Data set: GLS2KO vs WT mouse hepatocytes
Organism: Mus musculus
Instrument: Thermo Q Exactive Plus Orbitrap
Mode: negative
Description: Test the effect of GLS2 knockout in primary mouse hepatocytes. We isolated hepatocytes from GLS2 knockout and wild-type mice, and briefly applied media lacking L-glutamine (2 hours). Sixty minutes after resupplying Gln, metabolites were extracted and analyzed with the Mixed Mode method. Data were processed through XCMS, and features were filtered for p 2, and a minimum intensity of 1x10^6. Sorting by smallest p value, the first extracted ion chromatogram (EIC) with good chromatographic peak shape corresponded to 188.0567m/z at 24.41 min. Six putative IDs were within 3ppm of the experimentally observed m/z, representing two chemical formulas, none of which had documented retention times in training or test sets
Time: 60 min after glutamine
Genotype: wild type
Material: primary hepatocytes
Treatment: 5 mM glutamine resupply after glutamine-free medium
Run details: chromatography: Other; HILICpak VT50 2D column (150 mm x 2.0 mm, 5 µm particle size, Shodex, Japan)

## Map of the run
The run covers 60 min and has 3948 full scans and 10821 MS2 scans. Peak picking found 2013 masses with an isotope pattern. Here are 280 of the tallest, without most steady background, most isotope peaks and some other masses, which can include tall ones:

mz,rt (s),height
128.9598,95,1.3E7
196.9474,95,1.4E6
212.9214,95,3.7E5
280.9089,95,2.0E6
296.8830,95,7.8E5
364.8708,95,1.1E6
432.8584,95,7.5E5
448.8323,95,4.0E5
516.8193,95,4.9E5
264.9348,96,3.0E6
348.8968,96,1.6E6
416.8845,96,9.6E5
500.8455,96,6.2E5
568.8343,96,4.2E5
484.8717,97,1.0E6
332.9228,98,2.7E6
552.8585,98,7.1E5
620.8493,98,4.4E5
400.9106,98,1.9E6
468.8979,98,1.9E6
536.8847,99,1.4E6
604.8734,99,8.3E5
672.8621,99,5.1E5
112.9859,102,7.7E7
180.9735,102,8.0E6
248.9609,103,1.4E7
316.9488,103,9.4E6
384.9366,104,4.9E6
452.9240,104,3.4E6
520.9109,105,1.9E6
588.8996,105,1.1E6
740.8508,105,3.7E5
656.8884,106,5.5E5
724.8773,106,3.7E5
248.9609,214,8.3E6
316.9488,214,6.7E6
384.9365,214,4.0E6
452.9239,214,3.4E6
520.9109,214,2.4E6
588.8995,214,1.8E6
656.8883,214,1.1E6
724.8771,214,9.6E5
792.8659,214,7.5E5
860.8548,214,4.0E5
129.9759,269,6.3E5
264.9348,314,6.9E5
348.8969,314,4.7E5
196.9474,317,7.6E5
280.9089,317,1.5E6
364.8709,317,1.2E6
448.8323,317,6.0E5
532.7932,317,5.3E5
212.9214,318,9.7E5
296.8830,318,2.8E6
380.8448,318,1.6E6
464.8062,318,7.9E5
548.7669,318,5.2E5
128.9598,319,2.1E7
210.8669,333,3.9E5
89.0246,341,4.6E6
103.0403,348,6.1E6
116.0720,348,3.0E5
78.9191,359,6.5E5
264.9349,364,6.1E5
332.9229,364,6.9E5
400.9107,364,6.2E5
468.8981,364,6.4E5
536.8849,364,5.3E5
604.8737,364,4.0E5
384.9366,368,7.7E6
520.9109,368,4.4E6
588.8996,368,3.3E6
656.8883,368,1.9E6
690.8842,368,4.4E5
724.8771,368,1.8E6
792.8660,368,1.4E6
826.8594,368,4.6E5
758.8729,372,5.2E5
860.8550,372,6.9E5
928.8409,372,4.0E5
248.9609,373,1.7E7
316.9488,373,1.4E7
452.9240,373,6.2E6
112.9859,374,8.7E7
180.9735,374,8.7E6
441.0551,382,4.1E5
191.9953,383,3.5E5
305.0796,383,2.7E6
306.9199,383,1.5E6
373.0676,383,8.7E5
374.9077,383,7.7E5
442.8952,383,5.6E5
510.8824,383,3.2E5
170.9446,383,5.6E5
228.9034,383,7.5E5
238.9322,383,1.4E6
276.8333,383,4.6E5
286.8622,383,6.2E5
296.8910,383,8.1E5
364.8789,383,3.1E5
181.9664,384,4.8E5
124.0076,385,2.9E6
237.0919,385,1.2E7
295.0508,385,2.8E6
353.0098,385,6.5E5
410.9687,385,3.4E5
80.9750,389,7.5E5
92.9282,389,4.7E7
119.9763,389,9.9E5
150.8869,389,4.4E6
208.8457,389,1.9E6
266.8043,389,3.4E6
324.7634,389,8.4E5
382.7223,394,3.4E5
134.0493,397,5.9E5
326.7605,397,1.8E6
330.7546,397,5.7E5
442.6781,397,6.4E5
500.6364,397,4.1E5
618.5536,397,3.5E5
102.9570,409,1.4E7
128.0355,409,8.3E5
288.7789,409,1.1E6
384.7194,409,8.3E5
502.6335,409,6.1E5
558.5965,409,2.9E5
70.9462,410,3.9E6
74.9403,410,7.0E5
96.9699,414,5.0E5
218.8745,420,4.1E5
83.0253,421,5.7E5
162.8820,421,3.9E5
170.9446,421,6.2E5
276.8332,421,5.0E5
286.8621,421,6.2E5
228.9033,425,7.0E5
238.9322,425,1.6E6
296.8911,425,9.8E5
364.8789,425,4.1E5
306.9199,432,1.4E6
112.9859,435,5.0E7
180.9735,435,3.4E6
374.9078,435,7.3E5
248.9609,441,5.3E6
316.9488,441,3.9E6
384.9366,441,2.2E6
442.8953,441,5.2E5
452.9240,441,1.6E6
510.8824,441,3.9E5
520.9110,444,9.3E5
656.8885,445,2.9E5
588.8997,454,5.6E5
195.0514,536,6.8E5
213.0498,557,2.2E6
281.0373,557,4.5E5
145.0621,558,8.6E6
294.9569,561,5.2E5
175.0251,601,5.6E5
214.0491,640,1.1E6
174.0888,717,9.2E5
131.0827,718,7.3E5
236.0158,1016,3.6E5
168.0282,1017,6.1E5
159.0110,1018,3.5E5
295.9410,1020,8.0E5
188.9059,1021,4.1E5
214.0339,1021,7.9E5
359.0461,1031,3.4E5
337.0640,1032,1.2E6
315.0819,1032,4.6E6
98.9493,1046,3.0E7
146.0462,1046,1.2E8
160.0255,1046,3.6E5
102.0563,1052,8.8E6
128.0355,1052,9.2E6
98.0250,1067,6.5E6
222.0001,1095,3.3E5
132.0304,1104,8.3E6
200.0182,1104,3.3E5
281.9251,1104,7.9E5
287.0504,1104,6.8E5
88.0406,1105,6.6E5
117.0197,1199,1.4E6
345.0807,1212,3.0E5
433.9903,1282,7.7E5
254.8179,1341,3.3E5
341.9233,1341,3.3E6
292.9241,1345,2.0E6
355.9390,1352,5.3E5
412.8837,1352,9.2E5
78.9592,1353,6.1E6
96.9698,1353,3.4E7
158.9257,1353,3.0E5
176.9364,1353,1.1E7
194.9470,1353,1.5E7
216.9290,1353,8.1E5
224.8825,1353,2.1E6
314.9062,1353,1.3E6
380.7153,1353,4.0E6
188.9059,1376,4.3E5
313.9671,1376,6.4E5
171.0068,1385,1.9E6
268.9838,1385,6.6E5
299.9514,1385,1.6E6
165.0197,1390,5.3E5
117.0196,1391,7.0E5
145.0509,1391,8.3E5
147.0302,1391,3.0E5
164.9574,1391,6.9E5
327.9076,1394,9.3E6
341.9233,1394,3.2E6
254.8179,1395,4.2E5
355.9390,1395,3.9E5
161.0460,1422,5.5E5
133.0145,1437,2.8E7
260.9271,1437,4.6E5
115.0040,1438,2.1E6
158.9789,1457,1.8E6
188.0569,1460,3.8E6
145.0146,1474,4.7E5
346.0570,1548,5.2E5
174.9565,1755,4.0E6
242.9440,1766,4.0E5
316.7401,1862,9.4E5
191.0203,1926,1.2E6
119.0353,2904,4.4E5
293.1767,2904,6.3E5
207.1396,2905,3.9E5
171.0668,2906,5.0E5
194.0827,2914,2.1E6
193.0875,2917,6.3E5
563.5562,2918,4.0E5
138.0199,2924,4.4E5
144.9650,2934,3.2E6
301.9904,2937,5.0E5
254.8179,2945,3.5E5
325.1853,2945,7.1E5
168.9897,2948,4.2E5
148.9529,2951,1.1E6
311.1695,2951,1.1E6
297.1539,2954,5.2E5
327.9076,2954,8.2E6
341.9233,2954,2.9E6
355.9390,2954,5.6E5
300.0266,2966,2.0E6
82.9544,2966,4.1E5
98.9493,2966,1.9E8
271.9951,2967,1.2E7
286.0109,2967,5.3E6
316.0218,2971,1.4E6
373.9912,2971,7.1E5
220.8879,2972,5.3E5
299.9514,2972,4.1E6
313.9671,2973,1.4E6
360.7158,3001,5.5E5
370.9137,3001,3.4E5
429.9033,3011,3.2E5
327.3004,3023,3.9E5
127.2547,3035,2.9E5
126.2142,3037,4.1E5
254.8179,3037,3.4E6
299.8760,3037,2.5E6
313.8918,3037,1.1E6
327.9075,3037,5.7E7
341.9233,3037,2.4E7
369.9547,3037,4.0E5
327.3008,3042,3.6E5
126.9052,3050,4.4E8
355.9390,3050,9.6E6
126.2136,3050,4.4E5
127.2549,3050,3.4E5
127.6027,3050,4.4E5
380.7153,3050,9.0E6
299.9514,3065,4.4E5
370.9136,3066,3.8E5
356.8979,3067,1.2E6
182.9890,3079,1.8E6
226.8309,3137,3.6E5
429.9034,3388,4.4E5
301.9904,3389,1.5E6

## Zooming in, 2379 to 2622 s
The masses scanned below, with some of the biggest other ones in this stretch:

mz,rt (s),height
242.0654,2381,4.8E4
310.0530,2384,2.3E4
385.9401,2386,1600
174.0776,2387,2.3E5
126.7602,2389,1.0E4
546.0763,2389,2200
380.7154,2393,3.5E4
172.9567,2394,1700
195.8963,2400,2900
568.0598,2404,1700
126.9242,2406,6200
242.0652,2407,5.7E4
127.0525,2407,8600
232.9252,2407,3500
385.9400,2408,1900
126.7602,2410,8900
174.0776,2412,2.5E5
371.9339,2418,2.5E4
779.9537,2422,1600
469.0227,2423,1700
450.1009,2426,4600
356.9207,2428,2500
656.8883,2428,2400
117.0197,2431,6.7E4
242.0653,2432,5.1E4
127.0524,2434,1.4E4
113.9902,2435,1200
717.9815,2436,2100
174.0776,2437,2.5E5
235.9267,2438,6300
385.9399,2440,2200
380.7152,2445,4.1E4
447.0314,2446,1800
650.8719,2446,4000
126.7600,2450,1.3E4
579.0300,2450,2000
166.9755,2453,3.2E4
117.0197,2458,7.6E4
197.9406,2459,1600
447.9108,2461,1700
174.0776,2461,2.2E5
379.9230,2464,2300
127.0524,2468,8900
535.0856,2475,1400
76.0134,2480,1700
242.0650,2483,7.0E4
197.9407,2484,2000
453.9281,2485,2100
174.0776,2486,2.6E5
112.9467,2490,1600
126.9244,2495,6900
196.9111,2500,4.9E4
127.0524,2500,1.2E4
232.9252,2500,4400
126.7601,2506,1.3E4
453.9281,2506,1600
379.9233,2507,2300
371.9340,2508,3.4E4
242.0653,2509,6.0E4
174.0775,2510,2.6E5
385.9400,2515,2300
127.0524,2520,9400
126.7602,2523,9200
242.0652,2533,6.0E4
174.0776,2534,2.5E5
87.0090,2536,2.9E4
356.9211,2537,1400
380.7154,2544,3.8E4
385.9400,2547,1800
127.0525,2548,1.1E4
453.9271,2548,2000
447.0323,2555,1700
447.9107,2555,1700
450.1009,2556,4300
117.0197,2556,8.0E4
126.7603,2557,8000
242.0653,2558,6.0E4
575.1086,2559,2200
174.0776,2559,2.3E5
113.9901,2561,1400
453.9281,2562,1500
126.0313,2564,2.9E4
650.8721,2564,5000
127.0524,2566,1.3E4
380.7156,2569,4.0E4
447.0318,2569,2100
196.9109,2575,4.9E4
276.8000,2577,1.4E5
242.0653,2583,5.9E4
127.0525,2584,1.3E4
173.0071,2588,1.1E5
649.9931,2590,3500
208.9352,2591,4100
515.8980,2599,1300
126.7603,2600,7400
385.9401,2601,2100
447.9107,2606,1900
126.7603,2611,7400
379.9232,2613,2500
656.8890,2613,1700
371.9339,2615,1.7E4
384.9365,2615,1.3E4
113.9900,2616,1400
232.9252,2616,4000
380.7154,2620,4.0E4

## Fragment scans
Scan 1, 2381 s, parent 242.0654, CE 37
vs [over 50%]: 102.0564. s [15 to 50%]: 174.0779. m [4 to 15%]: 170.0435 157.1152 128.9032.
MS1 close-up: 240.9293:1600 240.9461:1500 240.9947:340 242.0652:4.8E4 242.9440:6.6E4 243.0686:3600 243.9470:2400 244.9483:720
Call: Likely formula C7H13NO4 ([M-H+HCOONa]-, ion C8H13NNaO6-). Class: Carboxylic acids and derivatives. Another ion of the same compound would help confirm this.
Peak formulas, by exact mass: 102.0564: C4H8NO2-; 170.0435: C5H9NNaO4- loss of C3H4O2; 174.0779: C7H12NO4- loss of CHNaO2

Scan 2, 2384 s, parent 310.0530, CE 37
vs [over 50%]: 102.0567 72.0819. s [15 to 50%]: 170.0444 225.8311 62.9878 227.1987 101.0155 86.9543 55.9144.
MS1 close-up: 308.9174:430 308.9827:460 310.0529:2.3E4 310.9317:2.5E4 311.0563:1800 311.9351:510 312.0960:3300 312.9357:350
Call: Formula candidates: C6H17NO11P-, score 0.08. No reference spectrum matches.

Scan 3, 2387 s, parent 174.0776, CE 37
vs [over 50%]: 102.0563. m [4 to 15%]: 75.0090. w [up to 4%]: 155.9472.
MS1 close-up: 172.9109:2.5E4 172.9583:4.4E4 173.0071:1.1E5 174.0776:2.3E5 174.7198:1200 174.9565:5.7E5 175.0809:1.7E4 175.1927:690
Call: Likely formula C7H13NO4 ([M-H]-, ion C7H12NO4-). Class: Carboxylic acids and derivatives.
Peak formulas, by exact mass: 75.0090: C2H3O3- loss of C5H9NO; 102.0563: C4H8NO2- loss of C3H4O2

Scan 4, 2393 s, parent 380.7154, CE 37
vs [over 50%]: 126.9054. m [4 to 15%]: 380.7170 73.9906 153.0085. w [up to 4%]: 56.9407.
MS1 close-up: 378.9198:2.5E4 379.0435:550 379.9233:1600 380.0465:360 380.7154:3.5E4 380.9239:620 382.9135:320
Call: Likely inorganic or metal-containing ion.

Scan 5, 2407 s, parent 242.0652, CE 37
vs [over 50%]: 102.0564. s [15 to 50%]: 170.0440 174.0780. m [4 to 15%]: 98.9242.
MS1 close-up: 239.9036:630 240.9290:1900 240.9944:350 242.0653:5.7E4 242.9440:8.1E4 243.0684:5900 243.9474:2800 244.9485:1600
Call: Likely formula C7H13NO4 ([M-H+HCOONa]-, ion C8H13NNaO6-). Class: Carboxylic acids and derivatives. Another ion of the same compound would help confirm this.
Peak formulas, by exact mass: 102.0564: C4H8NO2-; 170.0440: C5H9NNaO4- loss of C3H4O2; 174.0780: C7H12NO4- loss of CHNaO2

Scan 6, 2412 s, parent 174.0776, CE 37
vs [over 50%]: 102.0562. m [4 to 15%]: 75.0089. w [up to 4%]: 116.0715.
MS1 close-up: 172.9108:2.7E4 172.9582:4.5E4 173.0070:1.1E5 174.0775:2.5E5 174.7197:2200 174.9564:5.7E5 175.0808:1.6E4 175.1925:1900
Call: Likely formula C7H13NO4 ([M-H]-, ion C7H12NO4-). Class: Carboxylic acids and derivatives.
Peak formulas, by exact mass: 75.0089: C2H3O3- loss of C5H9NO; 102.0562: C4H8NO2- loss of C3H4O2

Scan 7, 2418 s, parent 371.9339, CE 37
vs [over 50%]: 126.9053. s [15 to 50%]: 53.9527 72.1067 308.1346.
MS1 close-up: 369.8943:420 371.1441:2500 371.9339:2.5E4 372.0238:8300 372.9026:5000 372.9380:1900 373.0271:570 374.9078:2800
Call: Likely inorganic or metal-containing ion.

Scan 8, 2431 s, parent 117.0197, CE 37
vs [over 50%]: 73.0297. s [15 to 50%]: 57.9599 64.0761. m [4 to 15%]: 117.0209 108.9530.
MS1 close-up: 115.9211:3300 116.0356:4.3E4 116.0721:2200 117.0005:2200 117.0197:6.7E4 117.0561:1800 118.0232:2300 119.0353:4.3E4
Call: Likely formula C4H6O4 ([M-H]-, ion C4H5O4-).
Peak formulas, by exact mass: 73.0297: C3H5O2- loss of CO2; 117.0209: precursor
Ranked candidates for C4H6O4 [M-H]-: Succinic acid, O=C(O)CCC(=O)O 36%; Methylmalonic acid, CC(C(=O)O)C(=O)O 5%; not listed 59%

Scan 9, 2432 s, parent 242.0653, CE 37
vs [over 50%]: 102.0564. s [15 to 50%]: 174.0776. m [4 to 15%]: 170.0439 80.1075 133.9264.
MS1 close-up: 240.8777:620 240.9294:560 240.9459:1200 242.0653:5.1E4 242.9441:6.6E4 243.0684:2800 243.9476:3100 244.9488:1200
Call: Likely formula C7H13NO4 ([M-H+HCOONa]-, ion C8H13NNaO6-). Class: Carboxylic acids and derivatives. Another ion of the same compound would help confirm this.
Peak formulas, by exact mass: 102.0564: C4H8NO2-; 170.0439: C5H9NNaO4- loss of C3H4O2; 174.0776: C7H12NO4- loss of CHNaO2

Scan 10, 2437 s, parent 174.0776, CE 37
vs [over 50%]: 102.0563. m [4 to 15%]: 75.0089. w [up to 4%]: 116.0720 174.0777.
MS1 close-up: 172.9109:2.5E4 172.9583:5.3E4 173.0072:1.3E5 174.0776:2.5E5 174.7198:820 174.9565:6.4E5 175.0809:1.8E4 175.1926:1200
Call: Likely formula C7H13NO4 ([M-H]-, ion C7H12NO4-). Class: Carboxylic acids and derivatives.
Peak formulas, by exact mass: 75.0089: C2H3O3- loss of C5H9NO; 102.0563: C4H8NO2- loss of C3H4O2; 174.0777: precursor

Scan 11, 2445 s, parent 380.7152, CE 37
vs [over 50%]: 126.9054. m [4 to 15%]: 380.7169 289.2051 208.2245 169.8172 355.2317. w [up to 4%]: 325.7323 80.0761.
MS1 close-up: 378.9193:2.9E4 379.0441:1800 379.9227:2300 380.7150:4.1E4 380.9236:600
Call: Likely inorganic or metal-containing ion.

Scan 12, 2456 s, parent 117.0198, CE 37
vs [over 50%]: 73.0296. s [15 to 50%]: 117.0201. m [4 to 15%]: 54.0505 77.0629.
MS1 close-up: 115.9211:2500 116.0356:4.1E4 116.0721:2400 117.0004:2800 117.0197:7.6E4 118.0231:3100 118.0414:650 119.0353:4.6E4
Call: Likely formula C4H6O4 ([M-H]-, ion C4H5O4-).
Peak formulas, by exact mass: 73.0296: C3H5O2- loss of CO2; 117.0201: precursor
Ranked candidates for C4H6O4 [M-H]-: Succinic acid, O=C(O)CCC(=O)O 8%; CC(O)C(=O)C(=O)O 7%; Methylmalonic acid, CC(C(=O)O)C(=O)O 3%; not listed 82%

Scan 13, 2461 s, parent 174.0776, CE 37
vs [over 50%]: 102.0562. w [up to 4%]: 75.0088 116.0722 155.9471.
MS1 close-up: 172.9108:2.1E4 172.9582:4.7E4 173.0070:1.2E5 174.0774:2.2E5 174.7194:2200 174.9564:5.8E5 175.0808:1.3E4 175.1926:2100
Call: Likely formula C7H13NO4 ([M-H]-, ion C7H12NO4-). Class: Carboxylic acids and derivatives.
Peak formulas, by exact mass: 102.0562: C4H8NO2- loss of C3H4O2

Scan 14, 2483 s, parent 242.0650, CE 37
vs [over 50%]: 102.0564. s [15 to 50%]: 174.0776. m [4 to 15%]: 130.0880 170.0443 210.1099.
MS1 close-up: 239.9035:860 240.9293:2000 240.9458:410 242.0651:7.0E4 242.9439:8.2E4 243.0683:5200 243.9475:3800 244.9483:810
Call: Likely formula C7H13NO4 ([M-H+HCOONa]-, ion C8H13NNaO6-). Class: Carboxylic acids and derivatives. Another ion of the same compound would help confirm this.
Peak formulas, by exact mass: 102.0564: C4H8NO2-; 130.0880: C6H12NO2-; 170.0443: C5H9NNaO4- loss of C3H4O2; 174.0776: C7H12NO4- loss of CHNaO2

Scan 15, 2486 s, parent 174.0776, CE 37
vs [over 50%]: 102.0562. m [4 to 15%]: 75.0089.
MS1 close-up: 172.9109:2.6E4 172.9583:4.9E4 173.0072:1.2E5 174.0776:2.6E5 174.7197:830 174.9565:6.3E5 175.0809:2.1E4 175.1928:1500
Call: Likely formula C7H13NO4 ([M-H]-, ion C7H12NO4-). Class: Carboxylic acids and derivatives.
Peak formulas, by exact mass: 75.0089: C2H3O3- loss of C5H9NO; 102.0562: C4H8NO2- loss of C3H4O2

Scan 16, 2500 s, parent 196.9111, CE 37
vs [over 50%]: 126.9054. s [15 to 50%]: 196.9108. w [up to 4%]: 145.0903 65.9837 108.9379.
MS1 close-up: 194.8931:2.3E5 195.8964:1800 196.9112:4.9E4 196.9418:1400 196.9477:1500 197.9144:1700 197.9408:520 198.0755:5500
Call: Likely inorganic or metal-containing ion.

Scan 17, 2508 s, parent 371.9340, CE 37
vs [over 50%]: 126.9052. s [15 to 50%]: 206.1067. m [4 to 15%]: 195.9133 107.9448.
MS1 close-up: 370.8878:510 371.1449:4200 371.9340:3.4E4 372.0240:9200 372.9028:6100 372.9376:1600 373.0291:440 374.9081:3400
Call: Likely inorganic or metal-containing ion.

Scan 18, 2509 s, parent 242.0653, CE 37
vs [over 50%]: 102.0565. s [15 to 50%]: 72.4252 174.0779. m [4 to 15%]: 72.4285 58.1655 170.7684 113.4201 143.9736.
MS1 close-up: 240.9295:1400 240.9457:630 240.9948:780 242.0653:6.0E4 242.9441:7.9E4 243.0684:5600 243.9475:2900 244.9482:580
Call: Likely formula C7H13NO4 ([M-H+HCOONa]-, ion C8H13NNaO6-). Class: Carboxylic acids and derivatives. Another ion of the same compound would help confirm this.
Peak formulas, by exact mass: 102.0565: C4H8NO2-; 174.0779: C7H12NO4- loss of CHNaO2

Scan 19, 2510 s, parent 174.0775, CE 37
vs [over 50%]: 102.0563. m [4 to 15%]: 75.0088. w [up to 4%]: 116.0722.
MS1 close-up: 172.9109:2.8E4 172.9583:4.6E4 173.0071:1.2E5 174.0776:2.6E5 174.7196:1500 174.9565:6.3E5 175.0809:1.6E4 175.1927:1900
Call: Likely formula C7H13NO4 ([M-H]-, ion C7H12NO4-). Class: Carboxylic acids and derivatives.
Peak formulas, by exact mass: 75.0088: C2H3O3- loss of C5H9NO; 102.0563: C4H8NO2- loss of C3H4O2

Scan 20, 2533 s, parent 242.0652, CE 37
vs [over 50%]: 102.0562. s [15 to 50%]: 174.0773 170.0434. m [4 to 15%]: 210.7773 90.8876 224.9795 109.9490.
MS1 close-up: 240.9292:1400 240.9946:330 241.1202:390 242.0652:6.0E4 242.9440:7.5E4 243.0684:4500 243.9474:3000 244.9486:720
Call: Likely formula C7H13NO4 ([M-H+HCOONa]-, ion C8H13NNaO6-). Class: Carboxylic acids and derivatives. Another ion of the same compound would help confirm this.
Peak formulas, by exact mass: 102.0562: C4H8NO2-; 170.0434: C5H9NNaO4- loss of C3H4O2; 174.0773: C7H12NO4- loss of CHNaO2

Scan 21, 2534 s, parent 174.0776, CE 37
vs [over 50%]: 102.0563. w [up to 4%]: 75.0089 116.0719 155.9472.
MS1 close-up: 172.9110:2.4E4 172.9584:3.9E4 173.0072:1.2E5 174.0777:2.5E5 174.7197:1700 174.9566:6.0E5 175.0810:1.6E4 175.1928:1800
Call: Likely formula C7H13NO4 ([M-H]-, ion C7H12NO4-). Class: Carboxylic acids and derivatives.
Peak formulas, by exact mass: 102.0563: C4H8NO2- loss of C3H4O2

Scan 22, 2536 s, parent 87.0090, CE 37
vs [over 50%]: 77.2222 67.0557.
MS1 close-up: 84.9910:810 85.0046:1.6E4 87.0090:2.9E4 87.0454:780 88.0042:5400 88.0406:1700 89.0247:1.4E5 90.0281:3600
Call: Ion formula probably C3H3O3-. A better scan would help confirm this. Some main peaks are unassigned, so the spectrum may be mixed.

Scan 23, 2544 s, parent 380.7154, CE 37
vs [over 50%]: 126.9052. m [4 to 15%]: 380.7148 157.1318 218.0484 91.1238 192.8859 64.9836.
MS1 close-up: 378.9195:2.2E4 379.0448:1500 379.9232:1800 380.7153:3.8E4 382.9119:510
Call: Likely inorganic or metal-containing ion.

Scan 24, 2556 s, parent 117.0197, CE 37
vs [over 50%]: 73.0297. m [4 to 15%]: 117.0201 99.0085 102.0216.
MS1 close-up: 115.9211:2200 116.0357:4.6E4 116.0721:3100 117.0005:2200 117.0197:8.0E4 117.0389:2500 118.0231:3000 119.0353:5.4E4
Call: Likely formula C4H6O4 ([M-H]-, ion C4H5O4-).
Peak formulas, by exact mass: 73.0297: C3H5O2- loss of CO2; 99.0085: C4H3O3- loss of H2O; 117.0201: precursor
Ranked candidates for C4H6O4 [M-H]-: Succinic acid, O=C(O)CCC(=O)O 48%; Methylmalonic acid, CC(C(=O)O)C(=O)O 5%; CC(O)C(=O)C(=O)O 4%; not listed 43%

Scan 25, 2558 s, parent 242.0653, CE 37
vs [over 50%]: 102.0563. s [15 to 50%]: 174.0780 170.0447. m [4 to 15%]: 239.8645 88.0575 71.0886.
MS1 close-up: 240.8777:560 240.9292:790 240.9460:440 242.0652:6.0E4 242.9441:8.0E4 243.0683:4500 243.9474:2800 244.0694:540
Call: Likely formula C7H13NO4 ([M-H+HCOONa]-, ion C8H13NNaO6-). Class: Carboxylic acids and derivatives. Another ion of the same compound would help confirm this.
Peak formulas, by exact mass: 102.0563: C4H8NO2-; 170.0447: C5H9NNaO4- loss of C3H4O2; 174.0780: C7H12NO4- loss of CHNaO2

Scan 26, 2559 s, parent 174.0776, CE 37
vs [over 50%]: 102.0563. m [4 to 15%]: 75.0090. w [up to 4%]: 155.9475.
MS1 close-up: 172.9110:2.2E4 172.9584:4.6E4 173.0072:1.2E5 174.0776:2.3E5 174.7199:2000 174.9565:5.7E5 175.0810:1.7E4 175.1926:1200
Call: Likely formula C7H13NO4 ([M-H]-, ion C7H12NO4-). Class: Carboxylic acids and derivatives.
Peak formulas, by exact mass: 75.0090: C2H3O3- loss of C5H9NO; 102.0563: C4H8NO2- loss of C3H4O2

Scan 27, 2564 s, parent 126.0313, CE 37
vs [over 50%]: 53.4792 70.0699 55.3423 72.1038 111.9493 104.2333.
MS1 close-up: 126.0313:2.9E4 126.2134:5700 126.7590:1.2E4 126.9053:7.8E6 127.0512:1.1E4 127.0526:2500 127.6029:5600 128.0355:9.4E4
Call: Ion formula probably C4H4N3O2-. Some main peaks are unassigned, so the spectrum may be mixed.

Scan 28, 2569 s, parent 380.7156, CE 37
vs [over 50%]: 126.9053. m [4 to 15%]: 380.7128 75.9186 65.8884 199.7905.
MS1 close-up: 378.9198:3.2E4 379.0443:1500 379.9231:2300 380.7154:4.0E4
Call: Likely inorganic or metal-containing ion.

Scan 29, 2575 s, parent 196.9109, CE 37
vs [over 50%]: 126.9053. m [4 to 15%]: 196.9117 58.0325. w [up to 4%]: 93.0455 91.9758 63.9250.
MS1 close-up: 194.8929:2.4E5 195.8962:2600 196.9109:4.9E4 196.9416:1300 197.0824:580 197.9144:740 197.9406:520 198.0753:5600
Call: Likely inorganic or metal-containing ion.

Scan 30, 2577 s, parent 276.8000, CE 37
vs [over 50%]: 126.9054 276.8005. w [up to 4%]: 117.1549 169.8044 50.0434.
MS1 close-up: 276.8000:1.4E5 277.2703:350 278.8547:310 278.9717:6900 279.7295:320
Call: Likely inorganic or metal-containing ion.

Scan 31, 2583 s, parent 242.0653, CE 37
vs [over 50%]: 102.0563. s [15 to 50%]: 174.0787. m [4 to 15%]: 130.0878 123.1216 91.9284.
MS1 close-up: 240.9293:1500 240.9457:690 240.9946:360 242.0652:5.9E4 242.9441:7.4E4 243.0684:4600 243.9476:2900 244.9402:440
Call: Likely formula C7H13NO4 ([M-H+HCOONa]-, ion C8H13NNaO6-). Class: Carboxylic acids and derivatives. Another ion of the same compound would help confirm this.
Peak formulas, by exact mass: 102.0563: C4H8NO2-; 130.0878: C6H12NO2-; 174.0787: C7H12NO4- loss of CHNaO2

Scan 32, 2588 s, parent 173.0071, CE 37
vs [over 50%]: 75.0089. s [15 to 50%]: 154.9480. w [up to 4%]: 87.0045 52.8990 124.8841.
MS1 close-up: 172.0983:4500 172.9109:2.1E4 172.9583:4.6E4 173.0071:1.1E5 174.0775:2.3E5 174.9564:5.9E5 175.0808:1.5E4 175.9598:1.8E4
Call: Ion formula probably C4H4F3O4-. Another ion of the same compound would help confirm this.
Peak formulas, by exact mass: 75.0089: C2H3O3- loss of C2HF3O

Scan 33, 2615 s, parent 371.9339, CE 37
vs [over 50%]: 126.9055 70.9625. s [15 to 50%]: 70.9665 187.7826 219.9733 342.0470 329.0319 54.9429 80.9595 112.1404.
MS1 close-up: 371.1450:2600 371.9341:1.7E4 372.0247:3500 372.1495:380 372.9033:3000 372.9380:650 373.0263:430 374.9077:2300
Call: Likely inorganic or metal-containing ion.

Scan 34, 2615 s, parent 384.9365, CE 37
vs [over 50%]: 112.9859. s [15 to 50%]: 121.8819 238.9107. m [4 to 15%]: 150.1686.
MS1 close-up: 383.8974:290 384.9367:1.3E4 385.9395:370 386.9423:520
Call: Likely inorganic or metal-containing ion.

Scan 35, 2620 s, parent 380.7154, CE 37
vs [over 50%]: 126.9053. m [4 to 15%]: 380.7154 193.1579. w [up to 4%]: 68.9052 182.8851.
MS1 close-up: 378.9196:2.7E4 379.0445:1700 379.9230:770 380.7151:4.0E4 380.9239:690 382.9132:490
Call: Likely inorganic or metal-containing ion.

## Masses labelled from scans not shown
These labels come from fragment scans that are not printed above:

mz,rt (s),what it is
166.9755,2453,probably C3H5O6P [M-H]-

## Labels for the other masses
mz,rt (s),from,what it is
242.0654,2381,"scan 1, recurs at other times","probably C7H13NO4 [M-H+HCOONa]- (perhaps background, or a peak's tail)"
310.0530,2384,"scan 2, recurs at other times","unassigned (perhaps background, or a peak's tail)"
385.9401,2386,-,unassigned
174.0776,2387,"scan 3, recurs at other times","probably C7H13NO4 [M-H]- (perhaps background, or a peak's tail)"
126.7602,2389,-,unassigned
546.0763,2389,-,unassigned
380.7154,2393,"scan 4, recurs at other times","probably an inorganic or metal-containing ion (perhaps background, or a peak's tail)"
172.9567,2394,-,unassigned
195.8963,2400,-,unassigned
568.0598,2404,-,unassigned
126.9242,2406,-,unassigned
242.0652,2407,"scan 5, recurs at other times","probably C7H13NO4 [M-H+HCOONa]- (perhaps background, or a peak's tail)"
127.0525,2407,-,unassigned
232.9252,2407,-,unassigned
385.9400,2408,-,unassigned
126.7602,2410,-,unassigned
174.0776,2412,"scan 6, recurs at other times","probably C7H13NO4 [M-H]- (perhaps background, or a peak's tail)"
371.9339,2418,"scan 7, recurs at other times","probably an inorganic or metal-containing ion (perhaps background, or a peak's tail)"
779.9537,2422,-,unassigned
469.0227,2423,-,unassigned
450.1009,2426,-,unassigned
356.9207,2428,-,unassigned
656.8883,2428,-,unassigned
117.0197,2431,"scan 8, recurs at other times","probably C4H6O4 [M-H]- (perhaps background, or a peak's tail)"
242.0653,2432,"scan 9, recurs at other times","probably C7H13NO4 [M-H+HCOONa]- (perhaps background, or a peak's tail)"
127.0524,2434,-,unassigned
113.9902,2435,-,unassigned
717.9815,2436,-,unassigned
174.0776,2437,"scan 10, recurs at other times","probably C7H13NO4 [M-H]- (perhaps background, or a peak's tail)"
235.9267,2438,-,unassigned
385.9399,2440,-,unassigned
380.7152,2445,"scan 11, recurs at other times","probably an inorganic or metal-containing ion (perhaps background, or a peak's tail)"
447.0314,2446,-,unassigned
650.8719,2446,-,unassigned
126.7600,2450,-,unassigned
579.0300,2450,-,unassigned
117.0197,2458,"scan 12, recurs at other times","probably C4H6O4 [M-H]- (perhaps background, or a peak's tail)"
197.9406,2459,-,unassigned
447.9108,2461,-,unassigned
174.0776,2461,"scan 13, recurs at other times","probably C7H13NO4 [M-H]- (perhaps background, or a peak's tail)"
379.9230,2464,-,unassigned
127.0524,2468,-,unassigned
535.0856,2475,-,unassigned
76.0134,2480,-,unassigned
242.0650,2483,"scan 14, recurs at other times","probably C7H13NO4 [M-H+HCOONa]- (perhaps background, or a peak's tail)"
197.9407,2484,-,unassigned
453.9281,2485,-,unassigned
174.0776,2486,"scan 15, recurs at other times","probably C7H13NO4 [M-H]- (perhaps background, or a peak's tail)"
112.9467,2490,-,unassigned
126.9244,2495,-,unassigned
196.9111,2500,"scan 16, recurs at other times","probably an inorganic or metal-containing ion (perhaps background, or a peak's tail)"
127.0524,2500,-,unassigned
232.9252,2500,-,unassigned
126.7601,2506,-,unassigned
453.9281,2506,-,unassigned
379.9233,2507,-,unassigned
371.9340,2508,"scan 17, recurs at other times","probably an inorganic or metal-containing ion (perhaps background, or a peak's tail)"
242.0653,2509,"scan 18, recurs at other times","probably C7H13NO4 [M-H+HCOONa]- (perhaps background, or a peak's tail)"
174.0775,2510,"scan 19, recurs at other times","probably C7H13NO4 [M-H]- (perhaps background, or a peak's tail)"
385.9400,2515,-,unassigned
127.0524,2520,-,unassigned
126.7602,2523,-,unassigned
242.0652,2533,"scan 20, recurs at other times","probably C7H13NO4 [M-H+HCOONa]- (perhaps background, or a peak's tail)"
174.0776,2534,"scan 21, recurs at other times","probably C7H13NO4 [M-H]- (perhaps background, or a peak's tail)"
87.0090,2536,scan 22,tentatively C3H3O3- (the spectrum may be mixed)
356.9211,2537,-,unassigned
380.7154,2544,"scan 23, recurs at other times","probably an inorganic or metal-containing ion (perhaps background, or a peak's tail)"
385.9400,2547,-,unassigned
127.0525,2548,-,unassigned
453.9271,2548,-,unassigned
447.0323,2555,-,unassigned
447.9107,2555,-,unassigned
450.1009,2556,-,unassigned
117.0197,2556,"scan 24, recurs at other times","probably C4H6O4 [M-H]- (perhaps background, or a peak's tail)"
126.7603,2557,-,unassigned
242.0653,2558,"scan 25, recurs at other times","probably C7H13NO4 [M-H+HCOONa]- (perhaps background, or a peak's tail)"
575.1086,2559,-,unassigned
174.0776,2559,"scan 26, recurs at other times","probably C7H13NO4 [M-H]- (perhaps background, or a peak's tail)"
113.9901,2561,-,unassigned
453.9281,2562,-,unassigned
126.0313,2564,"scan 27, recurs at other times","tentatively C4H4N3O2- (the spectrum may be mixed) (perhaps background, or a peak's tail)"
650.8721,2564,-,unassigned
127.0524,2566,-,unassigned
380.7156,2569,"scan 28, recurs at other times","probably an inorganic or metal-containing ion (perhaps background, or a peak's tail)"
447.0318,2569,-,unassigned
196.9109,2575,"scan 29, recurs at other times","probably an inorganic or metal-containing ion (perhaps background, or a peak's tail)"
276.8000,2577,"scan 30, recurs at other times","probably an inorganic or metal-containing ion (perhaps background, or a peak's tail)"
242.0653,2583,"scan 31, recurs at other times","probably C7H13NO4 [M-H+HCOONa]- (perhaps background, or a peak's tail)"
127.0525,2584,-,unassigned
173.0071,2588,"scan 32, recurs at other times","tentatively C4H4F3O4- (perhaps background, or a peak's tail)"
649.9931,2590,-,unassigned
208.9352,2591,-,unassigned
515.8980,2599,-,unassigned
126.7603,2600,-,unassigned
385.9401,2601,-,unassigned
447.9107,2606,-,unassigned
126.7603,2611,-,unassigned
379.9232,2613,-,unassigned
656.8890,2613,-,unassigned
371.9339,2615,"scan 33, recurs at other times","probably an inorganic or metal-containing ion (perhaps background, or a peak's tail)"
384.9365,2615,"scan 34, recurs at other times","probably an inorganic or metal-containing ion (perhaps background, or a peak's tail)"
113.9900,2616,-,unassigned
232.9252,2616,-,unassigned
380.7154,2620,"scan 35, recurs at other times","probably an inorganic or metal-containing ion (perhaps background, or a peak's tail)"